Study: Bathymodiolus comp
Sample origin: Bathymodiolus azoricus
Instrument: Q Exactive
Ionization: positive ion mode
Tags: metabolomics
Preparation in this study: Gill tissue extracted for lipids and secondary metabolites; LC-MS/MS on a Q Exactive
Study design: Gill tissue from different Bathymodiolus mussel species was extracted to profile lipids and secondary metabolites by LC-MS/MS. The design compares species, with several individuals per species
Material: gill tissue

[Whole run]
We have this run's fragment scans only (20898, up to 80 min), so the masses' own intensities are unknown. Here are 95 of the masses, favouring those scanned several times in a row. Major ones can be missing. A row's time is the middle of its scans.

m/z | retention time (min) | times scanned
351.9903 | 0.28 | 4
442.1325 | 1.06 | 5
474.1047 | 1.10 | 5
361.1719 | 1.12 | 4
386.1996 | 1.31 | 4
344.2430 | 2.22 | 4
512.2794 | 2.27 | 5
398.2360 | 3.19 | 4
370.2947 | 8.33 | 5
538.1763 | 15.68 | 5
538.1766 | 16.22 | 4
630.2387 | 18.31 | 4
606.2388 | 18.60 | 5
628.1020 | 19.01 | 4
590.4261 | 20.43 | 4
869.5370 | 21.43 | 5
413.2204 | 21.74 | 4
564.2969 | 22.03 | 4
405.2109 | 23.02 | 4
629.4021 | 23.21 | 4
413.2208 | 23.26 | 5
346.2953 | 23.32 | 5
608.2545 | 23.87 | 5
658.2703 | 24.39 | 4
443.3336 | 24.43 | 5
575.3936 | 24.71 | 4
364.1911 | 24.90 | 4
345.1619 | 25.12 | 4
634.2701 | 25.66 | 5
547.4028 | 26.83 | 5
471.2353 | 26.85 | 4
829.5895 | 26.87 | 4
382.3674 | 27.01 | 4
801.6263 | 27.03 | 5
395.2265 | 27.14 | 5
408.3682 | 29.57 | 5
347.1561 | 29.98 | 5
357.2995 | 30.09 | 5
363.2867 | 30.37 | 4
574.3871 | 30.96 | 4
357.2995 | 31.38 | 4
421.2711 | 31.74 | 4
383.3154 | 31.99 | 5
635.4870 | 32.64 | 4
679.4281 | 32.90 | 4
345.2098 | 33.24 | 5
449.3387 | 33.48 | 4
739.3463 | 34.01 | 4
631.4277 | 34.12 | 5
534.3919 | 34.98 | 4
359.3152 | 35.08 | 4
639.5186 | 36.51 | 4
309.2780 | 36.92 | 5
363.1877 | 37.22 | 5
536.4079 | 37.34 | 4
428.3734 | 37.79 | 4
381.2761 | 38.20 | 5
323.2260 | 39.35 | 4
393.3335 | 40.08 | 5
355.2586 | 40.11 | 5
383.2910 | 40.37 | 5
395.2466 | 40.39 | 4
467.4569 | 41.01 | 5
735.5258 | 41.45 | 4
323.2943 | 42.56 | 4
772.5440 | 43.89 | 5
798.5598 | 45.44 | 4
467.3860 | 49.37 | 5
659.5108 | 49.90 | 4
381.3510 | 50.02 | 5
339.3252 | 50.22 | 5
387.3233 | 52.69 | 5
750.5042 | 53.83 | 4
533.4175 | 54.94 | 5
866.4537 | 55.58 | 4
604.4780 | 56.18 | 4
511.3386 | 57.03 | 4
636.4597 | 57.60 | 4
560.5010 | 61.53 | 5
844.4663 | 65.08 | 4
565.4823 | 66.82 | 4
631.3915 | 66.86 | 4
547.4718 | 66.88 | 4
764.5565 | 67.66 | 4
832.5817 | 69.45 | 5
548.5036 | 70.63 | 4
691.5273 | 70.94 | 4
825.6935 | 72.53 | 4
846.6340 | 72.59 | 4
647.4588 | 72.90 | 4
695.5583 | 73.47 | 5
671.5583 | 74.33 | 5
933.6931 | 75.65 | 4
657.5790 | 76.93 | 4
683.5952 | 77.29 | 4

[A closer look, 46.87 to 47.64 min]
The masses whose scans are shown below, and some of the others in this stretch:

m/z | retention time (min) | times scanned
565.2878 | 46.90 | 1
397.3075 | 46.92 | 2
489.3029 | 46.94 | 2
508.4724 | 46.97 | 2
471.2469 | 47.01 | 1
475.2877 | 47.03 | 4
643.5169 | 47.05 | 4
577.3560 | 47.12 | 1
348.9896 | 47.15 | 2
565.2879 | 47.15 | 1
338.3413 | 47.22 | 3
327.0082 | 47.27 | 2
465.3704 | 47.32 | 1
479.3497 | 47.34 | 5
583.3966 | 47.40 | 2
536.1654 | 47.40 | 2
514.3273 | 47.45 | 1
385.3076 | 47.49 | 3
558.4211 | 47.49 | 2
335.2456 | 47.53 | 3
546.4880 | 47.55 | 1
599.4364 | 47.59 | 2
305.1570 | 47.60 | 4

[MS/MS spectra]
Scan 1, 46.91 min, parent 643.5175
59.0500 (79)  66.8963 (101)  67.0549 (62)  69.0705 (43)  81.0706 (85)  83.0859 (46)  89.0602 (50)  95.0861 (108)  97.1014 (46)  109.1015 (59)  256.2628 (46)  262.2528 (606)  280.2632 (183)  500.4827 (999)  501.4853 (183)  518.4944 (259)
[M+H]+ of C36H71N2O5P; a weak lead is CCCCCCCCCC=CCCC=CC(O)C(COP(=O)(O)CCN)NC(=O)CCCCCCCCCCCCCCC or something close to it.
Ranked candidates for C36H71N2O5P [M+H]+: CCCCCCCCCC=CCCC=CC(O)C(COP(=O)(O)CCN)NC(=O)CCCCCCCCCCCCCCC 0.38; not listed 0.62
Peak assignments: 59.0500 C3H7O+; 67.0549 C5H7+; 69.0705 C5H9+; 81.0706 C6H9+; 83.0859 C6H11+; 95.0861 C7H11+; 97.1014 C7H13+; 109.1015 C8H13+; 262.2528 C18H32N+; 280.2632 C18H34NO+; 500.4827 C34H62NO+; 518.4944 C34H64NO2+

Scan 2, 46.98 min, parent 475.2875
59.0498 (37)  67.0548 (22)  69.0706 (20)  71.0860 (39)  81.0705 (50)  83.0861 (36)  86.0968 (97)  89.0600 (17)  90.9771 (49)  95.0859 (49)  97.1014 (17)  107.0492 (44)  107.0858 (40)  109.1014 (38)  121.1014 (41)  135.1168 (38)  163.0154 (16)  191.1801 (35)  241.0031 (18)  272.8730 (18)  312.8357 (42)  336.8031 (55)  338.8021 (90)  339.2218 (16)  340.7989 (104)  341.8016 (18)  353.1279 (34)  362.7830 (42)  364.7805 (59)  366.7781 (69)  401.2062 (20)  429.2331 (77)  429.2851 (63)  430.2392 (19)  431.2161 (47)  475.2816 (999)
Fragments with one fitting formula: 135.1168 C10H15+, 121.1014 C9H13+, 109.1014 C8H13+, 107.0858 C8H11+, 107.0492 C7H7O+, 97.1014 C7H13+, 95.0859 C7H11+, 89.0600 C4H9O2+, 86.0968 C5H12N+, 83.0861 C6H11+, 81.0705 C6H9+, 71.0860 C5H11+, 69.0706 C5H9+, 67.0548 C5H7+, 59.0498 C3H7O+. Often a marker: 89.0600 (polyethylene glycol unit); isomers are possible.

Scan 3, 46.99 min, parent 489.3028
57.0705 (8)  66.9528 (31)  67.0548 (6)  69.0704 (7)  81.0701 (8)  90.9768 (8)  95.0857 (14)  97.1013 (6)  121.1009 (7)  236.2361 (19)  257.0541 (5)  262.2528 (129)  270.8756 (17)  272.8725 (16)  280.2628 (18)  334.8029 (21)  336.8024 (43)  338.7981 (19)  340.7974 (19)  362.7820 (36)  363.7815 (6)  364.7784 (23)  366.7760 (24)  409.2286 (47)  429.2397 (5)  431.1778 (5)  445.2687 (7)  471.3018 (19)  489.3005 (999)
Fragments with one fitting formula: 121.1009 C9H13+, 95.0857 C7H11+, 81.0701 C6H9+, 69.0704 C5H9+, 57.0705 C4H9+.

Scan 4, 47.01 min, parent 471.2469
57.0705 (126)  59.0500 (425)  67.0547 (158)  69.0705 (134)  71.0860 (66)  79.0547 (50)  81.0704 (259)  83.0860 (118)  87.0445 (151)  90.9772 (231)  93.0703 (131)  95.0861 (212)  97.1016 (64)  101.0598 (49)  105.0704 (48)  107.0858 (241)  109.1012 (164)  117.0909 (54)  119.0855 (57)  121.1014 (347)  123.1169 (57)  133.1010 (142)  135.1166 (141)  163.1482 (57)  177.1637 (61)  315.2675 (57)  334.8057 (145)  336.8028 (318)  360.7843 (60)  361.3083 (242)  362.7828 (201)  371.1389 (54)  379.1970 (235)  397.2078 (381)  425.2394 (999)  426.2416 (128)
Fragments with one fitting formula: 163.1482 C12H19+, 135.1166 C10H15+, 133.1010 C10H13+, 123.1169 C9H15+, 121.1014 C9H13+, 119.0855 C9H11+, 109.1012 C8H13+, 107.0858 C8H11+, 97.1016 C7H13+, 95.0861 C7H11+, 93.0703 C7H9+, 87.0445 C4H7O2+, 83.0860 C6H11+, 81.0704 C6H9+, 79.0547 C6H7+, 71.0860 C5H11+, 69.0705 C5H9+, 67.0547 C5H7+, 59.0500 C3H7O+, 57.0705 C4H9+.

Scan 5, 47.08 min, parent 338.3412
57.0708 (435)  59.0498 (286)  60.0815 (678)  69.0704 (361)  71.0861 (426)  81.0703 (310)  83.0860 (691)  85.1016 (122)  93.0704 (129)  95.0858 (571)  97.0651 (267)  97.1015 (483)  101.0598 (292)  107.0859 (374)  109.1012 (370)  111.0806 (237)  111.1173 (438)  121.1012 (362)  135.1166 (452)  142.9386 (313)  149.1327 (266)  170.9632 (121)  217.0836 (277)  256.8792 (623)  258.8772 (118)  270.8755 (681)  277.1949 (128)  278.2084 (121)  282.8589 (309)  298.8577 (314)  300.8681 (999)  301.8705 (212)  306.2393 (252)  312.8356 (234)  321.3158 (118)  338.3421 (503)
Composition C22H44NO+; not identified further. Possibly formed in the source.
Peak assignments: 57.0708 C4H9+; 59.0498 C3H7O+; 60.0815 C3H10N+; 69.0704 C5H9+; 71.0861 C5H11+; 81.0703 C6H9+; 83.0860 C6H11+; 85.1016 C6H13+; 93.0704 C7H9+; 95.0858 C7H11+; 97.0651 C6H9O+; 97.1015 C7H13+; 107.0859 C8H11+; 109.1012 C8H13+; 111.0806 C7H11O+; 111.1173 C8H15+; 121.1012 C9H13+; 135.1166 C10H15+; 149.1327 C11H17+; 321.3158 C22H41O+ (NH3 lost); 338.3421 precursor

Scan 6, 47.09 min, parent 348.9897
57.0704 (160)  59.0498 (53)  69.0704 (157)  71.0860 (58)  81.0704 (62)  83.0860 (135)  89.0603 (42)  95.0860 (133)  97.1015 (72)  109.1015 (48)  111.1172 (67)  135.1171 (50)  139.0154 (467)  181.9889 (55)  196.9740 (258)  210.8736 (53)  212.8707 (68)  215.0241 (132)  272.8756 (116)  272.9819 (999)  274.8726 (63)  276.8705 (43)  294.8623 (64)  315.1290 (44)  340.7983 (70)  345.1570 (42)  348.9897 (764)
Likely Tris(1-chloro-2-propyl)phosphate, CC(CCl)OP(=O)(OC(C)CCl)OC(C)CCl or a close isomer (C9H18Cl3O4P, [M+Na]+).
Ranked candidates for C9H18Cl3O4P [M+Na]+: Tris(1-chloro-2-propyl)phosphate, CC(CCl)OP(=O)(OC(C)CCl)OC(C)CCl 0.29; Tris(3-chloropropyl) phosphate, O=P(OCCCCl)(OCCCCl)OCCCCl 0.05; bis(1-chloropropan-2-yl) 2-chloropropyl phosphate, CC(Cl)COP(=O)(OC(C)CCl)OC(C)CCl 0.04; Tris(2-chloropropyl) phosphate, CC(Cl)COP(=O)(OCC(C)Cl)OCC(C)Cl 0.03; not listed 0.59
Peak assignments: 57.0704 C4H9+; 59.0498 C3H7O+; 69.0704 C5H9+; 71.0860 C5H11+; 81.0704 C6H9+; 83.0860 C6H11+; 95.0860 C7H11+; 97.1015 C7H13+; 109.1015 C8H13+; 111.1172 C8H15+; 348.9897 precursor

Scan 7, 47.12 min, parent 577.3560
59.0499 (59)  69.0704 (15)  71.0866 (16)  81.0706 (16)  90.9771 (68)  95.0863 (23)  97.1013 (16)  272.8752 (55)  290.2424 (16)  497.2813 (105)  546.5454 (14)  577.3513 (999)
Fragments with one fitting formula: 97.1013 C7H13+, 95.0863 C7H11+, 81.0706 C6H9+, 69.0704 C5H9+, 59.0499 C3H7O+.

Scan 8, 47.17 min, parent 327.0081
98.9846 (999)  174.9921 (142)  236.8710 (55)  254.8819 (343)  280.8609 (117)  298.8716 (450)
Best ion formula, uncertain: C9H19Cl3O4P+.

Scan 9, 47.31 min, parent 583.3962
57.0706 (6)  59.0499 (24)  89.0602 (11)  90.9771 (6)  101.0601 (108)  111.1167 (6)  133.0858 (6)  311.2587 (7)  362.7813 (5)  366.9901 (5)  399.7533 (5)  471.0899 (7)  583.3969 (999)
Formula candidates: C29H60O9P+ 0.63; C34H56NaO6+ 0.16; C31H60KO7+ 0.12. The first would be C29H59O9P as [M+H]+. Under C29H60O9P+: fragment formulas: 311.2587 C19H35O3+, 133.0858 C6H13O3+, 111.1167 C8H15+, 101.0601 C5H9O2+, 89.0602 C4H9O2+, 59.0499 C3H7O+, 57.0706 C4H9+.

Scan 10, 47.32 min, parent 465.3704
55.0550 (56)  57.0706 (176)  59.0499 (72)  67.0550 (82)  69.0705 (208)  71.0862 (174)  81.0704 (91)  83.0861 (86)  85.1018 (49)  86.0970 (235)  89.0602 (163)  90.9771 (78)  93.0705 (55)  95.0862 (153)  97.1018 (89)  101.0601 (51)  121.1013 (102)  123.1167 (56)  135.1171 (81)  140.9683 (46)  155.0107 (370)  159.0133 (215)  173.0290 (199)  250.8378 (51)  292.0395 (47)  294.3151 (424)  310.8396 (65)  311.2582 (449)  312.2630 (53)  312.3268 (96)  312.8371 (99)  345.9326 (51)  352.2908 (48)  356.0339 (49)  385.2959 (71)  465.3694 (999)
Fragments with one fitting formula: 135.1171 C10H15+, 123.1167 C9H15+, 121.1013 C9H13+, 101.0601 C5H9O2+, 97.1018 C7H13+, 95.0862 C7H11+, 93.0705 C7H9+, 89.0602 C4H9O2+, 86.0970 C5H12N+, 85.1018 C6H13+, 83.0861 C6H11+, 81.0704 C6H9+, 71.0862 C5H11+, 69.0705 C5H9+, 67.0550 C5H7+, 59.0499 C3H7O+, 57.0706 C4H9+, 55.0550 C4H7+. Often a marker: 89.0602 (polyethylene glycol unit), 86.0970 (leucine or isoleucine immonium); isomers are possible.

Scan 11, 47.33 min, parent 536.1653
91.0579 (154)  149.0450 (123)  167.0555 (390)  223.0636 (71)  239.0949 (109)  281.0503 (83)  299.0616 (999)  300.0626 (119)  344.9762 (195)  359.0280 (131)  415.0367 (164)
Reads as siloxane background ion.

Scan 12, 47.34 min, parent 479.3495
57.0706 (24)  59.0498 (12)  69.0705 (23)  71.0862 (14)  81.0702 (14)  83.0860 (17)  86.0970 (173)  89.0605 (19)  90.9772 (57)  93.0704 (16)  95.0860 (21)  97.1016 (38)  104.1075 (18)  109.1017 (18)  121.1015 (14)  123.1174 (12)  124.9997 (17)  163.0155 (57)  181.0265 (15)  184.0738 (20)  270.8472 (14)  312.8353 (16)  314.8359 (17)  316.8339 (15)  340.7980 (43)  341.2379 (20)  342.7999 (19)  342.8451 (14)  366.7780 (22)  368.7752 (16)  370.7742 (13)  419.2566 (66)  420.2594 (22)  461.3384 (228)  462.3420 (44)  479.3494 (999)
Fragments with one fitting formula: 123.1174 C9H15+, 121.1015 C9H13+, 109.1017 C8H13+, 104.1075 C5H14NO+, 97.1016 C7H13+, 95.0860 C7H11+, 93.0704 C7H9+, 89.0605 C4H9O2+, 86.0970 C5H12N+, 83.0860 C6H11+, 81.0702 C6H9+, 71.0862 C5H11+, 69.0705 C5H9+, 59.0498 C3H7O+, 57.0706 C4H9+. Formula candidates: C27H47N2O5+ 0.25.

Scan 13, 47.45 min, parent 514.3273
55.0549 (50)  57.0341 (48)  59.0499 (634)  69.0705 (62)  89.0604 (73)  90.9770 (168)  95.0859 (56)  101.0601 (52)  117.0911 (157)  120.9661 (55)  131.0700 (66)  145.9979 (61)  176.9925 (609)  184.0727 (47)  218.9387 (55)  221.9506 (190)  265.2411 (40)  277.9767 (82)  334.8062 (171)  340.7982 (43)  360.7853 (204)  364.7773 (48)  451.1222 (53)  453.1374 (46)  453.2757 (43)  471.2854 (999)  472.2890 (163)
A weak lead: LPE O-20:2, C25H50NO6P, [M+Na]+.
Peak assignments: 55.0549 C4H7+; 57.0341 C3H5O+; 59.0499 C3H7O+; 69.0705 C5H9+; 95.0859 C7H11+; 101.0601 C5H9O2+; 117.0911 C6H13O2+; 131.0700 C6H11O3+; 145.9979 C2H6NNaO3P+; 176.9925 C3H7NaO5P+; 453.2757 C23H43NaO5P+ (C2H7NO lost); 471.2854 C23H45NaO6P+ (C2H5N lost)

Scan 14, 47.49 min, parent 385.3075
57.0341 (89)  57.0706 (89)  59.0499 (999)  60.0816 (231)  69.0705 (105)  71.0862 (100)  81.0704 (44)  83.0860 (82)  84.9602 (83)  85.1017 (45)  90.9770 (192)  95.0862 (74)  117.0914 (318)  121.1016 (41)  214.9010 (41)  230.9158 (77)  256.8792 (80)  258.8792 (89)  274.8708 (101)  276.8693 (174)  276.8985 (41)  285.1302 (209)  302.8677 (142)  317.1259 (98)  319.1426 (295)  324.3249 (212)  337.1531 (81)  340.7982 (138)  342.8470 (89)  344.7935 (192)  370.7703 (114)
Fragments with one fitting formula: 117.0914 C6H13O2+, 95.0862 C7H11+, 83.0860 C6H11+, 71.0862 C5H11+, 69.0705 C5H9+, 60.0816 C3H10N+, 59.0499 C3H7O+, 57.0706 C4H9+, 57.0341 C3H5O+. Formula candidates: C21H41N2O4+ 0.10.

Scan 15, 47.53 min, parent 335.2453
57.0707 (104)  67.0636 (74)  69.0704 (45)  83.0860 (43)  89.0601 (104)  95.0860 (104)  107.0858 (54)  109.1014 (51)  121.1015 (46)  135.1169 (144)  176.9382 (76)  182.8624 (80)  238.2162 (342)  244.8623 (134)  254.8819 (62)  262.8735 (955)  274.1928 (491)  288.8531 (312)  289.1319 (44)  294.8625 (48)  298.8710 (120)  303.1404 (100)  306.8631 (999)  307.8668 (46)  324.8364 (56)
Fragments with one fitting formula: 135.1169 C10H15+, 109.1014 C8H13+, 107.0858 C8H11+, 95.0860 C7H11+, 89.0601 C4H9O2+, 57.0707 C4H9+.

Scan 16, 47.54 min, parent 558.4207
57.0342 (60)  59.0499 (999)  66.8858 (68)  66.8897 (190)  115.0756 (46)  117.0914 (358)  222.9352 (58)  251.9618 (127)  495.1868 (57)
Best ion formula, uncertain: C27H60NO10+. This ion alone may not settle the call.
Peak assignments: 57.0342 C3H5O+; 59.0499 C3H7O+; 115.0756 C6H11O2+; 117.0914 C6H13O2+

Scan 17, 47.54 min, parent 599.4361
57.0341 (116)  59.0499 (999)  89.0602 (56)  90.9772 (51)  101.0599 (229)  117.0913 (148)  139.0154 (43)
[M+H]+ of C30H62O11; a weak lead is CC(O)COC(C)COC(C)COC(C)COC(C)COCC(C)OCC(C)OCC(C)OCC(C)OCC(C)O or something close to it.
Peak assignments: 57.0341 C3H5O+; 59.0499 C3H7O+; 89.0602 C4H9O2+; 101.0599 C5H9O2+; 117.0913 C6H13O2+

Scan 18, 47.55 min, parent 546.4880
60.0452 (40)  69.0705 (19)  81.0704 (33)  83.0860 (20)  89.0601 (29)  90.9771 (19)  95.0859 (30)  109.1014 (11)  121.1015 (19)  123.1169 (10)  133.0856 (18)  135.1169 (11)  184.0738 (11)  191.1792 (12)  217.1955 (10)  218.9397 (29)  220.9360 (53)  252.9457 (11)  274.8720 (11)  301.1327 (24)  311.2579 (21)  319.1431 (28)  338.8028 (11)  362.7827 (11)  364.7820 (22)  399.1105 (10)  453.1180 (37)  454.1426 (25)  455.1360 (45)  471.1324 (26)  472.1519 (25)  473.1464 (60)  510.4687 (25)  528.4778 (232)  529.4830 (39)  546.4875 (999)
Best ion formula, uncertain: C35H64NO3+. This scan alone may not settle the call.

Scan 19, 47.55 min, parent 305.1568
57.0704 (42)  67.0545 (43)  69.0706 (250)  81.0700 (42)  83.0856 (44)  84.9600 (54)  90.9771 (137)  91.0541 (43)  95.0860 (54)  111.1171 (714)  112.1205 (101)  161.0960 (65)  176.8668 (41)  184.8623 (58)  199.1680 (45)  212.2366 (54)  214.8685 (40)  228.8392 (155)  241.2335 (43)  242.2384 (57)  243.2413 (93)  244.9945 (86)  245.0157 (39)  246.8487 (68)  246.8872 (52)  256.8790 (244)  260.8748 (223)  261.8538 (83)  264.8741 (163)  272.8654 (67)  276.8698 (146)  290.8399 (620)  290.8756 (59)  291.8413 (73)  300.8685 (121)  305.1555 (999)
Fragments with one fitting formula: 111.1171 C8H15+, 95.0860 C7H11+, 91.0541 C7H7+, 83.0856 C6H11+, 81.0700 C6H9+, 69.0706 C5H9+, 67.0545 C5H7+, 57.0704 C4H9+.

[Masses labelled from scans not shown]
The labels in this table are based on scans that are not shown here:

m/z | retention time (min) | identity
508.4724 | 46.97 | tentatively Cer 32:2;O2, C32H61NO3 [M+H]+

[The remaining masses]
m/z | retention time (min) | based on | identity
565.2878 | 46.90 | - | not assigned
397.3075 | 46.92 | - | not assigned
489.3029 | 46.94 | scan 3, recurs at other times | not assigned (perhaps background, or a peak's tail)
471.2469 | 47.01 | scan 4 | not assigned
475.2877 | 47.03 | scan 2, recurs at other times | not assigned (perhaps background, or a peak's tail)
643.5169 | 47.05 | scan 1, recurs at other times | tentatively CCCCCCCCCC=CCCC=CC(O)C(COP(=O)(O)CCN)NC(=O)CCCCCCCCCCCCCCC or an isomer, C36H71N2O5P [M+H]+ (perhaps background, or a peak's tail)
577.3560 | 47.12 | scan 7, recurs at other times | not assigned (perhaps background, or a peak's tail)
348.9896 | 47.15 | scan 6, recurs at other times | likely Tris(1-chloro-2-propyl)phosphate or an isomer, C9H18Cl3O4P [M+Na]+, usually a lab contaminant (perhaps background, or a peak's tail)
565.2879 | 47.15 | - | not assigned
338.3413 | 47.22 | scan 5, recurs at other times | C22H44NO+ (perhaps background, or a peak's tail)
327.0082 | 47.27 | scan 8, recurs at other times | tentatively C9H19Cl3O4P+ (perhaps background, or a peak's tail)
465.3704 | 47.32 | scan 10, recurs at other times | not assigned (perhaps background, or a peak's tail)
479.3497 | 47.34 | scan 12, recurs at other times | not assigned (perhaps background, or a peak's tail)
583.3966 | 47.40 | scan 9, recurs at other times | not assigned (perhaps background, or a peak's tail)
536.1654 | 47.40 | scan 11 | probably a siloxane background ion
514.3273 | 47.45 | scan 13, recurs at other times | tentatively LPE O-20:2, C25H50NO6P [M+Na]+ (perhaps background, or a peak's tail)
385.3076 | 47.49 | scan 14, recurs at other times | not assigned (perhaps background, or a peak's tail)
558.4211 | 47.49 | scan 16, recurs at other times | tentatively C27H60NO10+ (perhaps background, or a peak's tail)
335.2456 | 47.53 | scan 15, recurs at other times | not assigned (perhaps background, or a peak's tail)
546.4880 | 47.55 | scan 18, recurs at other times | tentatively C35H64NO3+ (perhaps background, or a peak's tail)
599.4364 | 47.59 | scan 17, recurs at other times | tentatively CC(O)COC(C)COC(C)COC(C)COC(C)COCC(C)OCC(C)OCC(C)OCC(C)OCC(C)O or an isomer, C30H62O11 [M+H]+, usually a lab contaminant (perhaps background, or a peak's tail)
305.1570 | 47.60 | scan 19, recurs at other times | not assigned (perhaps background, or a peak's tail)